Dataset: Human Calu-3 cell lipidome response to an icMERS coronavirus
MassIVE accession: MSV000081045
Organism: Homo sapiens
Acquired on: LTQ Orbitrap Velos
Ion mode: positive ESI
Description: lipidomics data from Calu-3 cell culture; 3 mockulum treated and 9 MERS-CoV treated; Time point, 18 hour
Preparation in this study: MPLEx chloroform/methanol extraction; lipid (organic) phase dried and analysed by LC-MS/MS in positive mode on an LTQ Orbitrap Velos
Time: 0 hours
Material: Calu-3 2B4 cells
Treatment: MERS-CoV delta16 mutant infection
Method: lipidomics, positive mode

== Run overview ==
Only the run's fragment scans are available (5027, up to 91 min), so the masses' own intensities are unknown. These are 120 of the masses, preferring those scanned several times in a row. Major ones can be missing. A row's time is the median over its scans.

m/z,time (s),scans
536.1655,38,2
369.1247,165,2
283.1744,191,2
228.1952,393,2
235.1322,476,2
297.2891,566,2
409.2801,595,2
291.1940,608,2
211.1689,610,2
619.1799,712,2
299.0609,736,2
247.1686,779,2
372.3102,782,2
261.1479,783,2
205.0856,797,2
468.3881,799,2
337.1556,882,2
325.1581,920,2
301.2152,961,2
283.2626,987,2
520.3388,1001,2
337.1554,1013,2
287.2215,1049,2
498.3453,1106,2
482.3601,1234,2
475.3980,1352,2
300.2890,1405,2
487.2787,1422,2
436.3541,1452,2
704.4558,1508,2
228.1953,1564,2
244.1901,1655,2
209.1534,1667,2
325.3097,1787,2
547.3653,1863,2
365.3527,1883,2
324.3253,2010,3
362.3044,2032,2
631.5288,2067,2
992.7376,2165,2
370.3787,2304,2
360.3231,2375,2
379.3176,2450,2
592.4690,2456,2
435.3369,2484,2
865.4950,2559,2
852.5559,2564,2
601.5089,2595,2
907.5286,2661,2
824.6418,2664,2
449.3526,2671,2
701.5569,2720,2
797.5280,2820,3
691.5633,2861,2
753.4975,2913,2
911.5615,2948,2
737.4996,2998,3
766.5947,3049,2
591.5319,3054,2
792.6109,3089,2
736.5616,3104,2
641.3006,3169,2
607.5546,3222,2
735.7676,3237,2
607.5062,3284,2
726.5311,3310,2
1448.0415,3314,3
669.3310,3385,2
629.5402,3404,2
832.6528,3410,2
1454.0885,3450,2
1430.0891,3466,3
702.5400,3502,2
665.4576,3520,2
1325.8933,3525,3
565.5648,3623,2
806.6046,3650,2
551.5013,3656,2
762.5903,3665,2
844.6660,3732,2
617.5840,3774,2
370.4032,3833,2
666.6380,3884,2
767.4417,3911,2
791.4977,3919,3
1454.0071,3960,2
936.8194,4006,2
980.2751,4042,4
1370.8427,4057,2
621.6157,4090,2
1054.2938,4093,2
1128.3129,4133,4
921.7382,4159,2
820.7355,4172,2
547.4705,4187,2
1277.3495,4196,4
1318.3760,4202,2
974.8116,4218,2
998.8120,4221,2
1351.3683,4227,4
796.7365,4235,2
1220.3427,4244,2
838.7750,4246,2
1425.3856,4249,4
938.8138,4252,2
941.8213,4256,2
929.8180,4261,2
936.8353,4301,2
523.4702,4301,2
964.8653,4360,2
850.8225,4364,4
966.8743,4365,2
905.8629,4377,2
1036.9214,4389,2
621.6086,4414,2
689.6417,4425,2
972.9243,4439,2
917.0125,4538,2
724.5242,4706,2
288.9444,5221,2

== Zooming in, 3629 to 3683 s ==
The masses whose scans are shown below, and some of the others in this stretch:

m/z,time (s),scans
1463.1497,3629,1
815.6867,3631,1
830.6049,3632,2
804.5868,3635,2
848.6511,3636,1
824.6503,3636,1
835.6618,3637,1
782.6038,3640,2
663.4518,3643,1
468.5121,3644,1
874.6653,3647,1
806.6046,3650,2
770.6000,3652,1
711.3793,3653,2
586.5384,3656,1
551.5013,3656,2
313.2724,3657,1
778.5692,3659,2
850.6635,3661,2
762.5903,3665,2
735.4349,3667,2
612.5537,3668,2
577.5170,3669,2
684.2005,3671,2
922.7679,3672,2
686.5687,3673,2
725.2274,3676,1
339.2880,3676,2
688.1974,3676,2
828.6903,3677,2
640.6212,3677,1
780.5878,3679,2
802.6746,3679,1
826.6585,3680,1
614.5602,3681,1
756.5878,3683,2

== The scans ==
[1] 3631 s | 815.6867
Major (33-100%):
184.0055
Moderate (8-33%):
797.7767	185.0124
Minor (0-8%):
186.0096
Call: Best ion formula, uncertain: C47H94N2O6P+. The selected precursor is its M+2 isotope peak.

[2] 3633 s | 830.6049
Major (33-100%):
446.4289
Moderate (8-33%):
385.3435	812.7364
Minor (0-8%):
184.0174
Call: Composition C49H85NO7P+; not identified further. A better scan would help confirm this.

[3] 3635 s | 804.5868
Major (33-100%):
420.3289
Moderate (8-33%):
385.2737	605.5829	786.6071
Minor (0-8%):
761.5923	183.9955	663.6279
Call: Composition C47H83NO7P+; not identified further. A better scan would help confirm this.

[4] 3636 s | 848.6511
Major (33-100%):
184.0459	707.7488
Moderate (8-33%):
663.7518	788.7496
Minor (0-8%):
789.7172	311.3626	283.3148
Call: Likely the lipid HexCer 42:2;O3 (C48H91NO9, [M+Na]+). A better scan would help confirm this. Confidence 0.74.
Assigned peaks:
  184.0459: C4H10NO7+

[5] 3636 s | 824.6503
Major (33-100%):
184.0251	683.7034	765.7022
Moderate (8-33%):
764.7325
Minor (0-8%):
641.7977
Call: Composition C48H91NO7P+; not identified further. A better scan would help confirm this.

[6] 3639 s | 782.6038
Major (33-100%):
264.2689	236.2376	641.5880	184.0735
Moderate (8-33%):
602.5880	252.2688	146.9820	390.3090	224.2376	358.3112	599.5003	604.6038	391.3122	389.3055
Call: Best ion formula, uncertain: C45H85NO7P+. Confidence 0.84.
Assigned peaks:
  184.0735: C5H15NO4P+
  224.2376: C15H30N+
  236.2376: C16H30N+
  252.2688: C17H34N+
  264.2689: C18H34N+
  358.3112: C24H40NO+
  389.3055: C25H41O3+
  602.5880: C40H76NO2+ (loss of C5H9O5P)
  604.6038: C40H78NO2+ (loss of C5H7O5P)
  641.5880: C43H77O3+ (loss of C2H8NO4P)

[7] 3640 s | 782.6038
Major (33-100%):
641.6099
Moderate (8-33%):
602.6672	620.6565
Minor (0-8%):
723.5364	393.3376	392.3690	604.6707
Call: Best ion formula, uncertain: C45H85NO7P+.

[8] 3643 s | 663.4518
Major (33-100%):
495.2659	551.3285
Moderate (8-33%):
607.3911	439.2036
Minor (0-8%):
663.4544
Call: [M+H]+ of C42H63O4P; probably Tris(2,4-di-tert-butylphenyl)phosphate, CC(C)(C)c1ccc(OP(=O)(Oc2ccc(C(C)(C)C)cc2C(C)(C)C)Oc2ccc(C(C)(C)C)cc2C(C)(C)C)c(C(C)(C)C)c1 or a near isomer. Confidence 0.75.
Assigned peaks:
  439.2036: C26H32O4P+
  495.2659: C30H40O4P+ (loss of C12H24)
  551.3285: C34H48O4P+ (loss of C8H16)
  607.3911: C38H56O4P+ (loss of C4H8)
  663.4544: C42H64O4P+ (precursor)
Candidates for C42H63O4P [M+H]+, with the chance of each:
  Tris(2,4-di-tert-butylphenyl)phosphate, CC(C)(C)c1ccc(OP(=O)(Oc2ccc(C(C)(C)C)cc2C(C)(C)C)Oc2ccc(C(C)(C)C)cc2C(C)(C)C)c(C(C)(C)C)c1: 0.40
  tris(3,5-ditert-butylphenyl) phosphate, CC(C)(C)c1cc(OP(=O)(Oc2cc(C(C)(C)C)cc(C(C)(C)C)c2)Oc2cc(C(C)(C)C)cc(C(C)(C)C)c2)cc(C(C)(C)C)c1: 0.04
  not listed: 0.56

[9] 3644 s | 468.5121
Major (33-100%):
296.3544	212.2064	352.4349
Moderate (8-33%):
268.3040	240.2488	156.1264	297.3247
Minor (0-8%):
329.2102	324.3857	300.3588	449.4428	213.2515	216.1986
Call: Best ion formula, uncertain: C31H66NO+. A better scan would help confirm this. Some main peaks are unassigned, so the spectrum may be mixed.

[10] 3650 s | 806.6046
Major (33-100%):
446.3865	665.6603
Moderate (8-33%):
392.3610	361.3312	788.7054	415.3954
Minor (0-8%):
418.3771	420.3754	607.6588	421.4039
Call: Composition C47H85NO7P+; not identified further. A better scan would help confirm this. Confidence 0.95.
Assigned peaks:
  361.3312: C21H45O4+
  415.3954: C29H51O+

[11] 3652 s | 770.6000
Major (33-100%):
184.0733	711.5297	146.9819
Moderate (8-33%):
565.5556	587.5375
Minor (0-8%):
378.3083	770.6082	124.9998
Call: Best ion formula, uncertain: C42H86NNaO7P+. Confidence 0.81.
Assigned peaks:
  146.9819: C2H5NaO4P+
  565.5556: C37H73O3+
  711.5297: C39H77NaO7P+ (loss of C3H9N)
  770.6082: C42H86NNaO7P+ (precursor)

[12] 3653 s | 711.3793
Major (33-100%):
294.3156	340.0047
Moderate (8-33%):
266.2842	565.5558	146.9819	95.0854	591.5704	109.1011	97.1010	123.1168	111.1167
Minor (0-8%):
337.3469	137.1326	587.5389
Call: Low-mass fragments fit 137.1326 C10H17+, 123.1168 C9H15+, 111.1167 C8H15+, 109.1011 C8H13+, 97.1010 C7H13+, 95.0854 C7H11+. No confident formula. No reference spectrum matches.

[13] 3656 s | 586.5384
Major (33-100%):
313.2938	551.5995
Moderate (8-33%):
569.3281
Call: Best ion formula, uncertain: C35H72NO5+. A better scan would help confirm this. Some main peaks are unassigned, so the spectrum may be mixed.

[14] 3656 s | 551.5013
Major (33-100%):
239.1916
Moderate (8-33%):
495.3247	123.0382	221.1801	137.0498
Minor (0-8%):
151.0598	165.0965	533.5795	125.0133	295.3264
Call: Composition C35H67O4+; not identified further. A better scan would help confirm this. Some main peaks are unassigned, so the spectrum may be mixed.

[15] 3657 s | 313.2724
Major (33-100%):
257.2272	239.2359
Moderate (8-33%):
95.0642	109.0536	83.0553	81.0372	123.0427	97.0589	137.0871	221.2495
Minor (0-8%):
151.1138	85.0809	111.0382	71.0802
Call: Best ion formula, uncertain: C19H37O3+.

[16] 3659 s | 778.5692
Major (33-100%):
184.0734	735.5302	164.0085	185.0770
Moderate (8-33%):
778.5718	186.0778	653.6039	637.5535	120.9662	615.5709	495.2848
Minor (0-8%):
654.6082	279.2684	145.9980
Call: Best ion formula, uncertain: C43H82NNaO7P+. Confidence 0.70.
Assigned peaks:
  145.9980: C2H6NNaO3P+
  164.0085: C2H8NNaO4P+
  279.2684: C19H35O+
  495.2848: C25H45NaO6P+
  735.5302: C41H77NaO7P+ (loss of C2H5N)
  778.5718: C43H82NNaO7P+ (precursor)

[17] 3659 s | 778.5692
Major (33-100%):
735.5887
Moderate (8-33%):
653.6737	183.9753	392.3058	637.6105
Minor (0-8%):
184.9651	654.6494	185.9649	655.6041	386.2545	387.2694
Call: Best ion formula, uncertain: C43H82NNaO7P+. A better scan would help confirm this. Some main peaks are unassigned, so the spectrum may be mixed.

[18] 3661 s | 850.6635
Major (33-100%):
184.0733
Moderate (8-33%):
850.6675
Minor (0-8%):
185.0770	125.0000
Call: Ion C50H93NO7P+, likely [M+H]+ of C50H92NO7P; structure open. Confidence 0.79.
Assigned peaks:
  184.0733: C5H15NO4P+
  850.6675: C50H93NO7P+ (precursor)

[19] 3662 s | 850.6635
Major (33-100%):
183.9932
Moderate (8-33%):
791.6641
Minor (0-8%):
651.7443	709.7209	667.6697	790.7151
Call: Best ion formula, uncertain: C50H93NO7P+. A better scan would help confirm this.

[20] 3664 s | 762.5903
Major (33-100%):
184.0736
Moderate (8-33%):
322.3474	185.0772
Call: A weak lead: PC 34:1, C42H82NO8P, [M+H]+. The selected precursor is its M+2 isotope peak. Confidence 0.58.

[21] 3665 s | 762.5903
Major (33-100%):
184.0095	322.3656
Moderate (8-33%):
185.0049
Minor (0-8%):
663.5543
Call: Best ion formula, uncertain: C42H83NO8P+. The selected precursor is its M+2 isotope peak.

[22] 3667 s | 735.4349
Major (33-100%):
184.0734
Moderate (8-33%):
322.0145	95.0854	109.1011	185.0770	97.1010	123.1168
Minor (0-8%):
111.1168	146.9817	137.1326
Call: Low-mass fragments fit 123.1168 C9H15+, 111.1168 C8H15+, 109.1011 C8H13+, 97.1010 C7H13+, 95.0854 C7H11+. No confident formula. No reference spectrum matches.

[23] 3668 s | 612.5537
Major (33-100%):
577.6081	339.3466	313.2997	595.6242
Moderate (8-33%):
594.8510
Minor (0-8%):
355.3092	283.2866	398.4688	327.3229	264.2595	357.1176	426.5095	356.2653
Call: Best ion formula, uncertain: C37H74NO5+. Some main peaks are unassigned, so the spectrum may be mixed.

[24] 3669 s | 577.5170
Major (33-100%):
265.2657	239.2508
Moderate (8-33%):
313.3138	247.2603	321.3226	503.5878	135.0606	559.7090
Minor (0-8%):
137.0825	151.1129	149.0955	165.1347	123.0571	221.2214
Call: Composition C37H69O4+; not identified further. A better scan would help confirm this. Some main peaks are unassigned, so the spectrum may be mixed.

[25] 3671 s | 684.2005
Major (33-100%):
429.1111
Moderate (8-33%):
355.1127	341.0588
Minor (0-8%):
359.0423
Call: Likely siloxane background ion. A better scan would help confirm this. Confidence 0.93.

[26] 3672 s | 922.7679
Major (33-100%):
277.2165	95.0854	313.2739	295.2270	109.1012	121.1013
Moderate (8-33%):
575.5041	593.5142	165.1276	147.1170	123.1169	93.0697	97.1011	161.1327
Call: Best ion formula, uncertain: C55H104NO9+.
Assigned peaks:
  93.0697: C7H9+
  95.0854: C7H11+
  97.1011: C7H13+
  109.1012: C8H13+
  121.1013: C9H13+
  123.1169: C9H15+
  147.1170: C11H15+
  161.1327: C12H17+
  165.1276: C11H17O+
  277.2165: C18H29O2+
  295.2270: C18H31O3+
  313.2739: C19H37O3+
  575.5041: C37H67O4+
  593.5142: C37H69O5+

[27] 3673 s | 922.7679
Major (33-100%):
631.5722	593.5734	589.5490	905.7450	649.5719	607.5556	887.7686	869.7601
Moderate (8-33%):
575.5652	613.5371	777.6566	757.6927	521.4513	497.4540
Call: Composition C55H104NO9+; not identified further. A better scan would help confirm this. Confidence 0.91.
Assigned peaks:
  757.6927: C46H93O7+ (loss of C9H11NO2)
  905.7450: C55H101O9+ (loss of NH3)

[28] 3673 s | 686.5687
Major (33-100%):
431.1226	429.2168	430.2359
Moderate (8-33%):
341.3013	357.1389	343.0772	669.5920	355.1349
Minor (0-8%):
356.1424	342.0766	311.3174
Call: Composition C43H76NO5+; not identified further. A better scan would help confirm this. Some main peaks are unassigned, so the spectrum may be mixed.

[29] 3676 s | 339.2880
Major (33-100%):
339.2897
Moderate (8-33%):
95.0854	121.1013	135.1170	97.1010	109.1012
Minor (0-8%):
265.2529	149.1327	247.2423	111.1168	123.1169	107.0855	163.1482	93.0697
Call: Ion C21H39O3+, likely [M+H-H2O]+ of C21H40O4; structure open. Confidence 0.84.
Assigned peaks:
  93.0697: C7H9+
  95.0854: C7H11+
  97.1010: C7H13+
  107.0855: C8H11+
  109.1012: C8H13+
  111.1168: C8H15+
  121.1013: C9H13+
  123.1169: C9H15+
  135.1170: C10H15+
  149.1327: C11H17+ (loss of C10H22O3)
  163.1482: C12H19+ (loss of C9H20O3)
  247.2423: C18H31+ (loss of C3H8O3)
  265.2529: C18H33O+ (loss of C3H6O2)
  339.2897: C21H39O3+ (precursor)

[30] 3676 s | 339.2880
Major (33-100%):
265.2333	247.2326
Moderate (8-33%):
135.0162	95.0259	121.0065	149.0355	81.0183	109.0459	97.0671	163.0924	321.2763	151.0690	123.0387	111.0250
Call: Composition C21H39O3+; not identified further. A better scan would help confirm this. Some main peaks are unassigned, so the spectrum may be mixed.

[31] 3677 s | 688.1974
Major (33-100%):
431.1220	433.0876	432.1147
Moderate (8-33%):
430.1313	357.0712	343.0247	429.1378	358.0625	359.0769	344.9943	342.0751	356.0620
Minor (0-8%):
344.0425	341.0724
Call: Formula candidates: C34H35NNaO13+, score 0.11. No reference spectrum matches.

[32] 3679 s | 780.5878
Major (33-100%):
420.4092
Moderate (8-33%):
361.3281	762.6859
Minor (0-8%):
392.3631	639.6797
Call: Composition C45H83NO7P+; not identified further. A better scan would help confirm this. Some main peaks are unassigned, so the spectrum may be mixed.

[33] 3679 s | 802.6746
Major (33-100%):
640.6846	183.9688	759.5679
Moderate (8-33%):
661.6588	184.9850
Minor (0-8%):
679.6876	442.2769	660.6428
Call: Composition C46H92NO9+; not identified further. A better scan would help confirm this. Some main peaks are unassigned, so the spectrum may be mixed.

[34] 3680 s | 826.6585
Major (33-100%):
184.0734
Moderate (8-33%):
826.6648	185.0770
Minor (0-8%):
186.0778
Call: A weak lead: PC O-40:4, C48H90NO7P, [M+H]+. The selected precursor is its M+2 isotope peak. Confidence 0.68.

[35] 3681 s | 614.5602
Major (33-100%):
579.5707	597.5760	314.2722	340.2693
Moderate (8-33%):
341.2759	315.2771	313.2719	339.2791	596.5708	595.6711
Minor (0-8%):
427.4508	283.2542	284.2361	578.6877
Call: Best ion formula, uncertain: C37H74NO5+. The selected precursor is its M+2 isotope peak.

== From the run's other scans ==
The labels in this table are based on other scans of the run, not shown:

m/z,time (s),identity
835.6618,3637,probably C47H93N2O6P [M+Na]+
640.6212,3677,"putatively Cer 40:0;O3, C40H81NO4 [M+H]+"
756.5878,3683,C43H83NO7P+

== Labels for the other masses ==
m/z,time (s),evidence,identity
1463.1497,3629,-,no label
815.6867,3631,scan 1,perhaps an isotope peak of C47H94N2O6P+
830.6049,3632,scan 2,probably C49H85NO7P+
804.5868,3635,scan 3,probably C47H83NO7P+
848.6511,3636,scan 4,"likely HexCer 42:2;O3, C48H91NO9 [M+Na]+"
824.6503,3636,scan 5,probably C48H91NO7P+
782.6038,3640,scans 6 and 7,tentatively C45H85NO7P+
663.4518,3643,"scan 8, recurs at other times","likely Tris(2,4-di-tert-butylphenyl)phosphate or an isomer, C42H63O4P [M+H]+, usually a lab contaminant (perhaps background, or a peak's tail)"
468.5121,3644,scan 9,tentatively C31H66NO+ (the spectrum may be mixed)
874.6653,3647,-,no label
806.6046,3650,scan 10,probably C47H85NO7P+
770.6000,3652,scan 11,tentatively C42H86NNaO7P+
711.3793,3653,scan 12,no label
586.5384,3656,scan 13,tentatively C35H72NO5+ (the spectrum may be mixed)
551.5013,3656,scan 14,probably C35H67O4+ (the spectrum may be mixed)
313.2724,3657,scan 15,tentatively C19H37O3+
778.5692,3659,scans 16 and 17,tentatively C43H82NNaO7P+
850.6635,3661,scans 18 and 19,probably C50H92NO7P [M+H]+
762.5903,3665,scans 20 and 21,perhaps an isotope peak of C42H83NO8P+
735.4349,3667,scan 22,no label
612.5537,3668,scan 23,tentatively C37H74NO5+ (the spectrum may be mixed)
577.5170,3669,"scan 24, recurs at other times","probably C37H69O4+ (the spectrum may be mixed) (perhaps background, or a peak's tail)"
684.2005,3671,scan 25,probably a siloxane background ion
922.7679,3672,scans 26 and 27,tentatively C55H104NO9+
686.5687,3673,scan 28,probably C43H76NO5+ (the spectrum may be mixed)
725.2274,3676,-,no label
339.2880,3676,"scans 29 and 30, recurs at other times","probably C21H40O4 [M+H-H2O]+ (perhaps background, or a peak's tail)"
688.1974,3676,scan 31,no label
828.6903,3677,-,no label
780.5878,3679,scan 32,probably C45H83NO7P+ (the spectrum may be mixed)
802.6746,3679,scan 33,probably C46H92NO9+ (the spectrum may be mixed)
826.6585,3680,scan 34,perhaps an isotope peak of C48H91NO7P+
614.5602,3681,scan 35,perhaps an isotope peak of C37H74NO5+